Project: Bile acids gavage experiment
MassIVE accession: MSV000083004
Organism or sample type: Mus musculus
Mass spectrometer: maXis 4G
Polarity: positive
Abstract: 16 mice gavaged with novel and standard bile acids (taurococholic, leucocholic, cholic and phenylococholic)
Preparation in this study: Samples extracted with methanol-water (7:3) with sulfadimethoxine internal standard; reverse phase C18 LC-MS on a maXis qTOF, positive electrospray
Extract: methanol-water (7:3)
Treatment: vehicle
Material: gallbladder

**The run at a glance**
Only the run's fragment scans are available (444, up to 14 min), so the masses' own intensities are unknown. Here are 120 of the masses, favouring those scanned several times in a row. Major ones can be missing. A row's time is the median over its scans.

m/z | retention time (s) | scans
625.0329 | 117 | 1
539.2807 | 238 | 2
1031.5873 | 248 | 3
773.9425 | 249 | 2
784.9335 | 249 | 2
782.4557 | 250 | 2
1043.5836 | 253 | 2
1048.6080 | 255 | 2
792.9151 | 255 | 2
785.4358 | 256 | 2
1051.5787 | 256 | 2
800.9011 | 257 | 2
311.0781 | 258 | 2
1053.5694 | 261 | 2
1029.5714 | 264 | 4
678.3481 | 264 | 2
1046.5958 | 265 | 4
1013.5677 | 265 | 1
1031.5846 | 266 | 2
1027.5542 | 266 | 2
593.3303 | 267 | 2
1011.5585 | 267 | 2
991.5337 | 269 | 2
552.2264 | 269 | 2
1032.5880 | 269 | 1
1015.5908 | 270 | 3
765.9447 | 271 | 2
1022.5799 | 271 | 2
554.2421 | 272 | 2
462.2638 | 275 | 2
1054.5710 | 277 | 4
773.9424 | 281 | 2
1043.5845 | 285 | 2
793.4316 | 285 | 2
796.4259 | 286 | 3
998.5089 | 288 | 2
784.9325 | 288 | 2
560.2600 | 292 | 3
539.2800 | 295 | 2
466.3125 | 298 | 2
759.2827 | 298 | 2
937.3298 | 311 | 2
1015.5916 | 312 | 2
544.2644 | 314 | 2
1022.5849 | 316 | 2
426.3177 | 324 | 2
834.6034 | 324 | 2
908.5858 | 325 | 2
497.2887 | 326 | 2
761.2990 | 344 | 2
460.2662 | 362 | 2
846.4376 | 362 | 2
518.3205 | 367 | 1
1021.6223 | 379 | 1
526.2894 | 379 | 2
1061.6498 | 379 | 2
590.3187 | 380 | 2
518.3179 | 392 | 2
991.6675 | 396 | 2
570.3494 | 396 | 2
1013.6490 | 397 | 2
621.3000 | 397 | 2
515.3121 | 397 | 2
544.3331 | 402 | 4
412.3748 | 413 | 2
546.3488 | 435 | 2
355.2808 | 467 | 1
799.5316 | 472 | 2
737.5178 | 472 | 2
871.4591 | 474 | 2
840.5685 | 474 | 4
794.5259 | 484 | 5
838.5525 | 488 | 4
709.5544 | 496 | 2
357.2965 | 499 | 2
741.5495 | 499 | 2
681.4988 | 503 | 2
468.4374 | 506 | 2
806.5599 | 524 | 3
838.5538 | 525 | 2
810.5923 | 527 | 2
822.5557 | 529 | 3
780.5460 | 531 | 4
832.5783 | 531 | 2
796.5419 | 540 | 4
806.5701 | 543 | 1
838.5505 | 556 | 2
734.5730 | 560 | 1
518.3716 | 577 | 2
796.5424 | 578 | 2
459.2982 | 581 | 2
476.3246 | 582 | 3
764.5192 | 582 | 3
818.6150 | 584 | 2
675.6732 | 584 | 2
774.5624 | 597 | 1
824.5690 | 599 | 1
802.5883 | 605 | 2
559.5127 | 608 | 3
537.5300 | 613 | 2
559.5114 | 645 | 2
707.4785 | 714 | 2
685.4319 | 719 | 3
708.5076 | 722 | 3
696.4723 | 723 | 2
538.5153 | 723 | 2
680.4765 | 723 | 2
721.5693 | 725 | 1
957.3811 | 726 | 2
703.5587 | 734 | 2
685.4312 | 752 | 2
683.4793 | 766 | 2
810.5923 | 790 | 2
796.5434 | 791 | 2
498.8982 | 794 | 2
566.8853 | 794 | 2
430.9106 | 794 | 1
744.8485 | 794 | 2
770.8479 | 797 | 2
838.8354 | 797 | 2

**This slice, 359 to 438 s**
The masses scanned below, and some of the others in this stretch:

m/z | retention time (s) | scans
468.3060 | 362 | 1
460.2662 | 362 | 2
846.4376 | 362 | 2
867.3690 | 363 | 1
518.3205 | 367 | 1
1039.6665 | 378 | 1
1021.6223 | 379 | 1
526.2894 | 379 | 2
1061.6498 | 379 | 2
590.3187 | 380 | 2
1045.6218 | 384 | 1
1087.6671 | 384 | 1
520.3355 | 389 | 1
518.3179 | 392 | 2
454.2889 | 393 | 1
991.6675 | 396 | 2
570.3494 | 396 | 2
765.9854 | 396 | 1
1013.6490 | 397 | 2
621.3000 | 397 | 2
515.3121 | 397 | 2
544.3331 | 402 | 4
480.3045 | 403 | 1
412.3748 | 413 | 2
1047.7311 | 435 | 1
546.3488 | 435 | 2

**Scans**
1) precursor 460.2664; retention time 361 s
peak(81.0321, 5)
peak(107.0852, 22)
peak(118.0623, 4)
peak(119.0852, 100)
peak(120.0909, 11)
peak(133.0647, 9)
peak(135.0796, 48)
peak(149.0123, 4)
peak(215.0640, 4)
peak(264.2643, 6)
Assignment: Tentative composition C26H38NO6+. A better scan would help confirm this.
Peak formulas, by exact mass: 107.0852 = C8H11+; 119.0852 = C9H11+; 133.0647 = C9H9O+; 135.0796 = C9H11O+

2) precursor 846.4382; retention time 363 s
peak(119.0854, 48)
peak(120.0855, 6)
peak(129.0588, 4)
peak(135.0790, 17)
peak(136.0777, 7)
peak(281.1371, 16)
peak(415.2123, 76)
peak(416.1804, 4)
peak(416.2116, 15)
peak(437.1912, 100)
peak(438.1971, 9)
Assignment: Tentative composition C48H64NO12+. This ion alone may not settle the call.
Peak formulas, by exact mass: 119.0854 = C9H11+; 135.0790 = C9H11O+; 281.1371 = C15H21O5+; 415.2123 = C24H31O6+; 416.2116 = C16H34NO11+; 437.1912 = C33H25O+

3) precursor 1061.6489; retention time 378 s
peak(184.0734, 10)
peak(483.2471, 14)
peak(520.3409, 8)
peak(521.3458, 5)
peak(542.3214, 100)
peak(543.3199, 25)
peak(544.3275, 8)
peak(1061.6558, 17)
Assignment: Tentative composition C52H100N2NaO14P2+. Some main peaks are unassigned, so the spectrum may be mixed.

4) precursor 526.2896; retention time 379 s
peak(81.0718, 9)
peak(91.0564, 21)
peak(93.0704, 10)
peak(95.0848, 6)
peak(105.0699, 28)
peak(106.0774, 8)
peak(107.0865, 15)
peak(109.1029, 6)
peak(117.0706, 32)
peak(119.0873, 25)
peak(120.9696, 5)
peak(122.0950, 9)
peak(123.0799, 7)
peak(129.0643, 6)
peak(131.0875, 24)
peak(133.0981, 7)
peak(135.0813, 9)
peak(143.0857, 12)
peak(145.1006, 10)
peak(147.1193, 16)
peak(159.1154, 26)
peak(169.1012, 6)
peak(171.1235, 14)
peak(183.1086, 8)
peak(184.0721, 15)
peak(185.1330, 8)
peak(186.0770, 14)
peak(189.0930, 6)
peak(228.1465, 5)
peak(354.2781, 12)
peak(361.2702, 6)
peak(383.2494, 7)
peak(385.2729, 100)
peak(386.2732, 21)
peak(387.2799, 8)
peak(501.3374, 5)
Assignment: Tentative composition C27H45NO7P+.
Peak formulas, by exact mass: 93.0704 = C7H9+; 95.0848 = C7H11+; 105.0699 = C8H9+; 117.0706 = C9H9+; 122.0950 = C8H12N+; 123.0799 = C8H11O+; 143.0857 = C11H11+; 145.1006 = C11H13+; 159.1154 = C12H15+; 169.1012 = C13H13+; 184.0721 = C5H15NO4P+; 185.1330 = C14H17+; 385.2729 = C25H37O3+ (C2H8NO4P lost)

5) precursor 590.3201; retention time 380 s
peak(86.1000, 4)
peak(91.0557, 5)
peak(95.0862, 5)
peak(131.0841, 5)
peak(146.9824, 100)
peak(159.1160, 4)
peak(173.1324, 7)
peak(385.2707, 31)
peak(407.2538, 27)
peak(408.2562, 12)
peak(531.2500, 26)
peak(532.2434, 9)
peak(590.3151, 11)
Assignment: Tentatively the lipid LPC 22:6 (C30H50NO7P, [M+Na]+).
Peak formulas, by exact mass: 95.0862 = C7H11+; 131.0841 = C10H11+; 146.9824 = C2H5NaO4P+; 159.1160 = C12H15+; 173.1324 = C13H17+; 531.2500 = C27H41NaO7P+ (C3H9N lost); 532.2434 = C26H40NNaO7P+ (C4H10 lost); 590.3151 = precursor

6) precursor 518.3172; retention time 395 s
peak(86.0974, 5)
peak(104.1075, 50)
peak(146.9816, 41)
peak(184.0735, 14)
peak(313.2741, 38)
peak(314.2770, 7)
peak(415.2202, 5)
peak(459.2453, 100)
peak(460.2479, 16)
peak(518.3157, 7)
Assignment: Level 3: C24H50NO7P | [M+Na]+ | LPC 16:0 or isomer. Branching and the place of the chain on the backbone are not determined.
Peak formulas, by exact mass: 104.1075 = C5H14NO+; 146.9816 = C2H5NaO4P+; 313.2741 = C19H37O3+; 415.2202 = C19H37NaO6P+ (C5H13NO lost); 459.2453 = C21H41NaO7P+ (C3H9N lost); 518.3157 = precursor

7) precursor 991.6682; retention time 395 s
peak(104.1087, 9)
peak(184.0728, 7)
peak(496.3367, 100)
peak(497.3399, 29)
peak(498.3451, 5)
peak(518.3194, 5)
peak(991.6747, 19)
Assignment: Appears at about the same time as scan 6, and the two masses fit one molecule, C24H50NO7P, as [M+Na]+ there and [2M+H]+ here. The ion is then C48H101N2O14P2+.
Peak formulas, by exact mass: 184.0728 = C5H15NO4P+; 496.3367 = C24H51NO7P+; 991.6747 = precursor

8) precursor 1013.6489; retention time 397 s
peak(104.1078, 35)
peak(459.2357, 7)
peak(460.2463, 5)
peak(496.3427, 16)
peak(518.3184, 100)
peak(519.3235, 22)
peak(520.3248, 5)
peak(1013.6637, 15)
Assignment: Elutes with scan 6, and the two masses fit one molecule, C24H50NO7P, as [M+Na]+ there and [2M+Na]+ here. The ion is then C48H100N2NaO14P2+.
Peak formulas, by exact mass: 104.1078 = C5H14NO+; 1013.6637 = precursor

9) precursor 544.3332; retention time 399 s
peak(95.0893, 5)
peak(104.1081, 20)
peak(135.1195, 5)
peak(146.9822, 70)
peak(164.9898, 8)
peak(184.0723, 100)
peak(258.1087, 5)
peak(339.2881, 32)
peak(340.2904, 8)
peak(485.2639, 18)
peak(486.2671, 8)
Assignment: Ion formula C26H52NNaO7P+; adduct and structure open. Likely class: Glycerophospholipids.
Peak formulas, by exact mass: 146.9822 = C2H5NaO4P+; 485.2639 = C23H43NaO7P+ (C3H9N lost)

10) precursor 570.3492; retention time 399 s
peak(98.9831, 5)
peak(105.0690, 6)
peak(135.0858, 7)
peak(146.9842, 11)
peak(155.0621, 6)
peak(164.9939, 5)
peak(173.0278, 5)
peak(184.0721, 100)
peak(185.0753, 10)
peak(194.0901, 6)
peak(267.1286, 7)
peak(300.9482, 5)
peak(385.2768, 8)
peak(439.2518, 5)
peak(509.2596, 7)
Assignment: C30H53NO7P+; most likely C30H52NO7P as [M+H]+. No structure assigned.
Peak formulas, by exact mass: 98.9831 = H4O4P+; 105.0690 = C8H9+; 146.9842 = C4H4O4P+; 164.9939 = C4H6O5P+; 184.0721 = C5H15NO4P+

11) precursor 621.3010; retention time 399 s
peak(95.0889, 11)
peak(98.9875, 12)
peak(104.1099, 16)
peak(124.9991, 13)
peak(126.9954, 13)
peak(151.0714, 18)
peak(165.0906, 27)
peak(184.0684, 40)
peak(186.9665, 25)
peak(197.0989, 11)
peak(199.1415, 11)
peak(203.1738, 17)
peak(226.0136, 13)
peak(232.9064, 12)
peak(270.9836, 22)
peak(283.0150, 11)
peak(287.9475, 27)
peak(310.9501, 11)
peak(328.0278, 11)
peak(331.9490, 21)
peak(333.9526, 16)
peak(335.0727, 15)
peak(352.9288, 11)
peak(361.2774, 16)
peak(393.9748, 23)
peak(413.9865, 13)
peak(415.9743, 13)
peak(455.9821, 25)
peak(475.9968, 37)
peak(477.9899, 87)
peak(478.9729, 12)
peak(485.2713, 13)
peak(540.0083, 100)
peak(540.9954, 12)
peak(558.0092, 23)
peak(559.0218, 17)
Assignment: Ion formula C29H50O12P+; adduct and structure open. A better scan would help confirm this. Some main peaks are unassigned, so the spectrum may be mixed.

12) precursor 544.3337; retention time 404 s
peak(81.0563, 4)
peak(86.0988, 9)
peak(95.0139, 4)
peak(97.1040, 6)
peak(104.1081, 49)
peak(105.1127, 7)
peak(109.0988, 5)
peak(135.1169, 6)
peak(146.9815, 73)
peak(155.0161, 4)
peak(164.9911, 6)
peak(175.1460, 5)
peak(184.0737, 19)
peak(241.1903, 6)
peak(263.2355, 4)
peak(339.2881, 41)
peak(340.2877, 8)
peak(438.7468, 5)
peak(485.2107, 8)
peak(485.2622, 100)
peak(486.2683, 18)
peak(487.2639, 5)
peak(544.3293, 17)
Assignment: C26H52NNaO7P+; most likely C26H52NO7P as [M+Na]+. No structure assigned.
Peak formulas, by exact mass: 135.1169 = C10H15+; 146.9815 = C2H5NaO4P+; 164.9911 = C2H7NaO5P+; 485.2622 = C23H43NaO7P+ (C3H9N lost)

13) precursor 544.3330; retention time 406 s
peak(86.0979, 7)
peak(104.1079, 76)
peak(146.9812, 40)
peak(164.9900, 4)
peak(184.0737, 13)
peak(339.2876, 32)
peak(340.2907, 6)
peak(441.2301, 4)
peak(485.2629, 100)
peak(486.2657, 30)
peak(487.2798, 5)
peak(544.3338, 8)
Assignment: C26H52NNaO7P+; most likely C26H52NO7P as [M+Na]+. No structure assigned.
Peak formulas, by exact mass: 146.9812 = C2H5NaO4P+; 485.2629 = C23H43NaO7P+ (C3H9N lost); 487.2798 = C23H45NaO7P+ (C3H7N lost); 544.3338 = precursor

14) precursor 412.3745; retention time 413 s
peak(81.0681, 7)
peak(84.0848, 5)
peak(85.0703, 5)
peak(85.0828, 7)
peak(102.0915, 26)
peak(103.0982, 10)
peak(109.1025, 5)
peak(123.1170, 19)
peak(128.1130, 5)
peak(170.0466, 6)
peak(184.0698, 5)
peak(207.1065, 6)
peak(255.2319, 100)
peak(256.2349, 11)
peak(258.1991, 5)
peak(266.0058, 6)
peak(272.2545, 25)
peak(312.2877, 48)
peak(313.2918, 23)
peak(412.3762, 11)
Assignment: C25H50NO3+; most likely C25H49NO3 as [M+H]+. No structure assigned. Likely class: Fatty Acyls. A better scan would help confirm this.
Ranked candidates for C25H49NO3 [M+H]+: CCCCCCCCCCCCCC(=O)OCCN1C(C)(C)CC(O)CC1(C)C (in silico) 18%; none of these 82%
Peak formulas, by exact mass: 102.0915 = C5H12NO+; 123.1170 = C9H15+; 255.2319 = C16H31O2+ (C9H19NO lost); 312.2877 = C19H38NO2+ (C6H12O lost); 412.3762 = precursor

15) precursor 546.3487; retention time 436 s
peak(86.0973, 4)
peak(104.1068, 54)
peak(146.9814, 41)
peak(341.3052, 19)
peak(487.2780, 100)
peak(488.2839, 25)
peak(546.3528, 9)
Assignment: LPC 18:0, C26H54NO7P, [M+Na]+ (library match).
Peak formulas, by exact mass: 86.0973 = C5H12N+; 104.1068 = C5H14NO+; 146.9814 = C2H5NaO4P+; 341.3052 = C21H41O3+; 487.2780 = C23H45NaO7P+ (C3H9N lost); 546.3528 = precursor

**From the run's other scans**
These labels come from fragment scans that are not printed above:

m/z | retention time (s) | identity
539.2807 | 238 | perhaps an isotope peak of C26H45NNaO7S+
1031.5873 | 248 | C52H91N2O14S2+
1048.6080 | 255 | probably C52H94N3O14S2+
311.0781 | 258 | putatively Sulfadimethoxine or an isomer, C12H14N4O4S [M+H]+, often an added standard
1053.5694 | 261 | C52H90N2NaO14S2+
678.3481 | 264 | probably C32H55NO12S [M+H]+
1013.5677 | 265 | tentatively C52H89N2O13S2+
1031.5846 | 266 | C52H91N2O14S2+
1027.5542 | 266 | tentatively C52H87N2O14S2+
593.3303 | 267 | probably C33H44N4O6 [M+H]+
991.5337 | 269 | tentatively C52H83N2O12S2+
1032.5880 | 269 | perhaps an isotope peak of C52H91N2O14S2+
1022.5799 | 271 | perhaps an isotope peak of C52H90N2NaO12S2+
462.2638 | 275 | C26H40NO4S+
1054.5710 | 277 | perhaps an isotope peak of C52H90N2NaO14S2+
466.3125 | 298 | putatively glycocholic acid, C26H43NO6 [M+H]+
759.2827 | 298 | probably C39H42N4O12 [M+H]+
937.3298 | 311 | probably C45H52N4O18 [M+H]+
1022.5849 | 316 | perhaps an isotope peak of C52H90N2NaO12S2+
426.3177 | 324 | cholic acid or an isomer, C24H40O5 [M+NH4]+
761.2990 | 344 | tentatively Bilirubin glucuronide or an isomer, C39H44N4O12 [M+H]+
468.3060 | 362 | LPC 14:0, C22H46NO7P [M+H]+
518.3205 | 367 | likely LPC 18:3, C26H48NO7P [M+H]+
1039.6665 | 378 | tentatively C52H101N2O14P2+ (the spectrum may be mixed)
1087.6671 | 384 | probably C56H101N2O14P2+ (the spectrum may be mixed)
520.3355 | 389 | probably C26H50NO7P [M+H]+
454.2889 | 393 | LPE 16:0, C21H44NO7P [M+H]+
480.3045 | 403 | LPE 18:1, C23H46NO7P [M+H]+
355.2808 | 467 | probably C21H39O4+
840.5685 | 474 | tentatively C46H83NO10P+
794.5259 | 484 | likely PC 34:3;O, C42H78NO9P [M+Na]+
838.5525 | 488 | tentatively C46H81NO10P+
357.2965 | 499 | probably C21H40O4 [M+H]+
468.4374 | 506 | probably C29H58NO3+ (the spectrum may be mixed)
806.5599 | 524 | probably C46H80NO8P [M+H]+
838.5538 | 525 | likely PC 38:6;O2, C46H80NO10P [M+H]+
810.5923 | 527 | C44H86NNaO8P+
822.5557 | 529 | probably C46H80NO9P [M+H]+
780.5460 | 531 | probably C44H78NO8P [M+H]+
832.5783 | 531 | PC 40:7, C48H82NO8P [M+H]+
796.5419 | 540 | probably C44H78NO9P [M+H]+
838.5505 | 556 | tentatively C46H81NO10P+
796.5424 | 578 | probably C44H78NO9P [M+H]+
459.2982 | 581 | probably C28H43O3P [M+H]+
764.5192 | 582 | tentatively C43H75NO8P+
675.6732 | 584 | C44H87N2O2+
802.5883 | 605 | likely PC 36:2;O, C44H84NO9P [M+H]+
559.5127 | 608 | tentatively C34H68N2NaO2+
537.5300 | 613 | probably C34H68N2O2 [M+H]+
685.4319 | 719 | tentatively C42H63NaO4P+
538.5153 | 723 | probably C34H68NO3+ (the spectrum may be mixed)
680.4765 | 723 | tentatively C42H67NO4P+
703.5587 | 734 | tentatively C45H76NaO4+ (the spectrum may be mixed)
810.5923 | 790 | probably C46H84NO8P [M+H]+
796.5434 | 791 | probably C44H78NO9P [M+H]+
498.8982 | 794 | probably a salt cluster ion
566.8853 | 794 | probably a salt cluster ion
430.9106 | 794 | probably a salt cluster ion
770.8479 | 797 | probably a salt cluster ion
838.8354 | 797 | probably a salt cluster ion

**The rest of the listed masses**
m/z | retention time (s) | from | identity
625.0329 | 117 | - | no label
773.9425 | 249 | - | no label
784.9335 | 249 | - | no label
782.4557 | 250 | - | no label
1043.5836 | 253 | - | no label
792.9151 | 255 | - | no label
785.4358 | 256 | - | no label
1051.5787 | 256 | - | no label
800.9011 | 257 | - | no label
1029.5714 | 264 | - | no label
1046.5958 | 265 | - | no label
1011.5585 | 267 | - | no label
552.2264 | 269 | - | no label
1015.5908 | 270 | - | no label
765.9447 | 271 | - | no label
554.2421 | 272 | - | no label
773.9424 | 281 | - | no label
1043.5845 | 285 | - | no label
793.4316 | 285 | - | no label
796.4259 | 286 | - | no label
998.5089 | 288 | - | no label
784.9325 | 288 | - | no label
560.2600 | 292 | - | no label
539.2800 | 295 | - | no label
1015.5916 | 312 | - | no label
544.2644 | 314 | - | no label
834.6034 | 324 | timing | probably [2M+NH4]+ of the molecule that gives 426.3177 (cholic acid or an isomer)
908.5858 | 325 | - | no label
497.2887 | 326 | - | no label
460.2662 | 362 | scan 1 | tentatively C26H38NO6+
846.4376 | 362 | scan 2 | tentatively C48H64NO12+
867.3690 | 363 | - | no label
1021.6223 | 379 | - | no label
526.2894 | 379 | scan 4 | tentatively C27H45NO7P+
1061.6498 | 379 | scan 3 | tentatively C52H100N2NaO14P2+ (the spectrum may be mixed)
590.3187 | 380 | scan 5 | tentatively LPC 22:6, C30H50NO7P [M+Na]+
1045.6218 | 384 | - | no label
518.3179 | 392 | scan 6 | tentatively LPC 16:0 or an isomer, C24H50NO7P [M+Na]+
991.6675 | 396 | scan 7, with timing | probably [2M+H]+ of the molecule that gives 518.3179 (tentatively LPC 16:0 or an isomer)
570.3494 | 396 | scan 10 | probably C30H52NO7P [M+H]+
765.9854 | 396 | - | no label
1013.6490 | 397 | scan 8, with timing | probably [2M+Na]+ of the molecule that gives 518.3179 (tentatively LPC 16:0 or an isomer)
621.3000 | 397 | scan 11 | probably C29H50O12P+ (the spectrum may be mixed)
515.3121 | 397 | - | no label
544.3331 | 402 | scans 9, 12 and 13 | probably C26H52NO7P [M+Na]+
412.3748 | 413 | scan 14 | probably C25H49NO3 [M+H]+
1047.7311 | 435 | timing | probably [2M+H]+ of the molecule that gives 546.3488 (putatively LPC 18:0)
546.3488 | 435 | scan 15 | putatively LPC 18:0, C26H54NO7P [M+Na]+
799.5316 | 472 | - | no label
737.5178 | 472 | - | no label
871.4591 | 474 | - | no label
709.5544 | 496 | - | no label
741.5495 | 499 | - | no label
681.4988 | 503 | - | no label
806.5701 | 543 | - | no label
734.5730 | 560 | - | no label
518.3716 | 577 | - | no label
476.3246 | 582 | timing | probably [M+NH4]+ of the molecule that gives 459.2982 (C28H43O3P)
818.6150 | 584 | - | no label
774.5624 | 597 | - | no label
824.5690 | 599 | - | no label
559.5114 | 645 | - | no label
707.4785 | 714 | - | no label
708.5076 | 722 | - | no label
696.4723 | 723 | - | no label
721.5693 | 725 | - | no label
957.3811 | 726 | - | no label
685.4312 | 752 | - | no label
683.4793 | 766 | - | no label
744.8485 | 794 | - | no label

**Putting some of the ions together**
- At 324 s, 2 masses probably come from one molecule, cholic acid or an isomer (C24H40O5): 426.3177 [M+NH4]+ and 834.6034 [2M+NH4]+.
- At 392 s, 3 masses probably come from one molecule, tentatively LPC 16:0 or an isomer (C24H50NO7P): 518.3179 [M+Na]+, 991.6675 [2M+H]+ and 1013.6490 [2M+Na]+.
- At 435 s, 2 masses probably come from one molecule, putatively LPC 18:0 (C26H54NO7P): 546.3488 [M+Na]+ and 1047.7311 [2M+H]+.
- At 581 s, 2 masses probably come from one molecule, C28H43O3P: 459.2982 [M+H]+ and 476.3246 [M+NH4]+.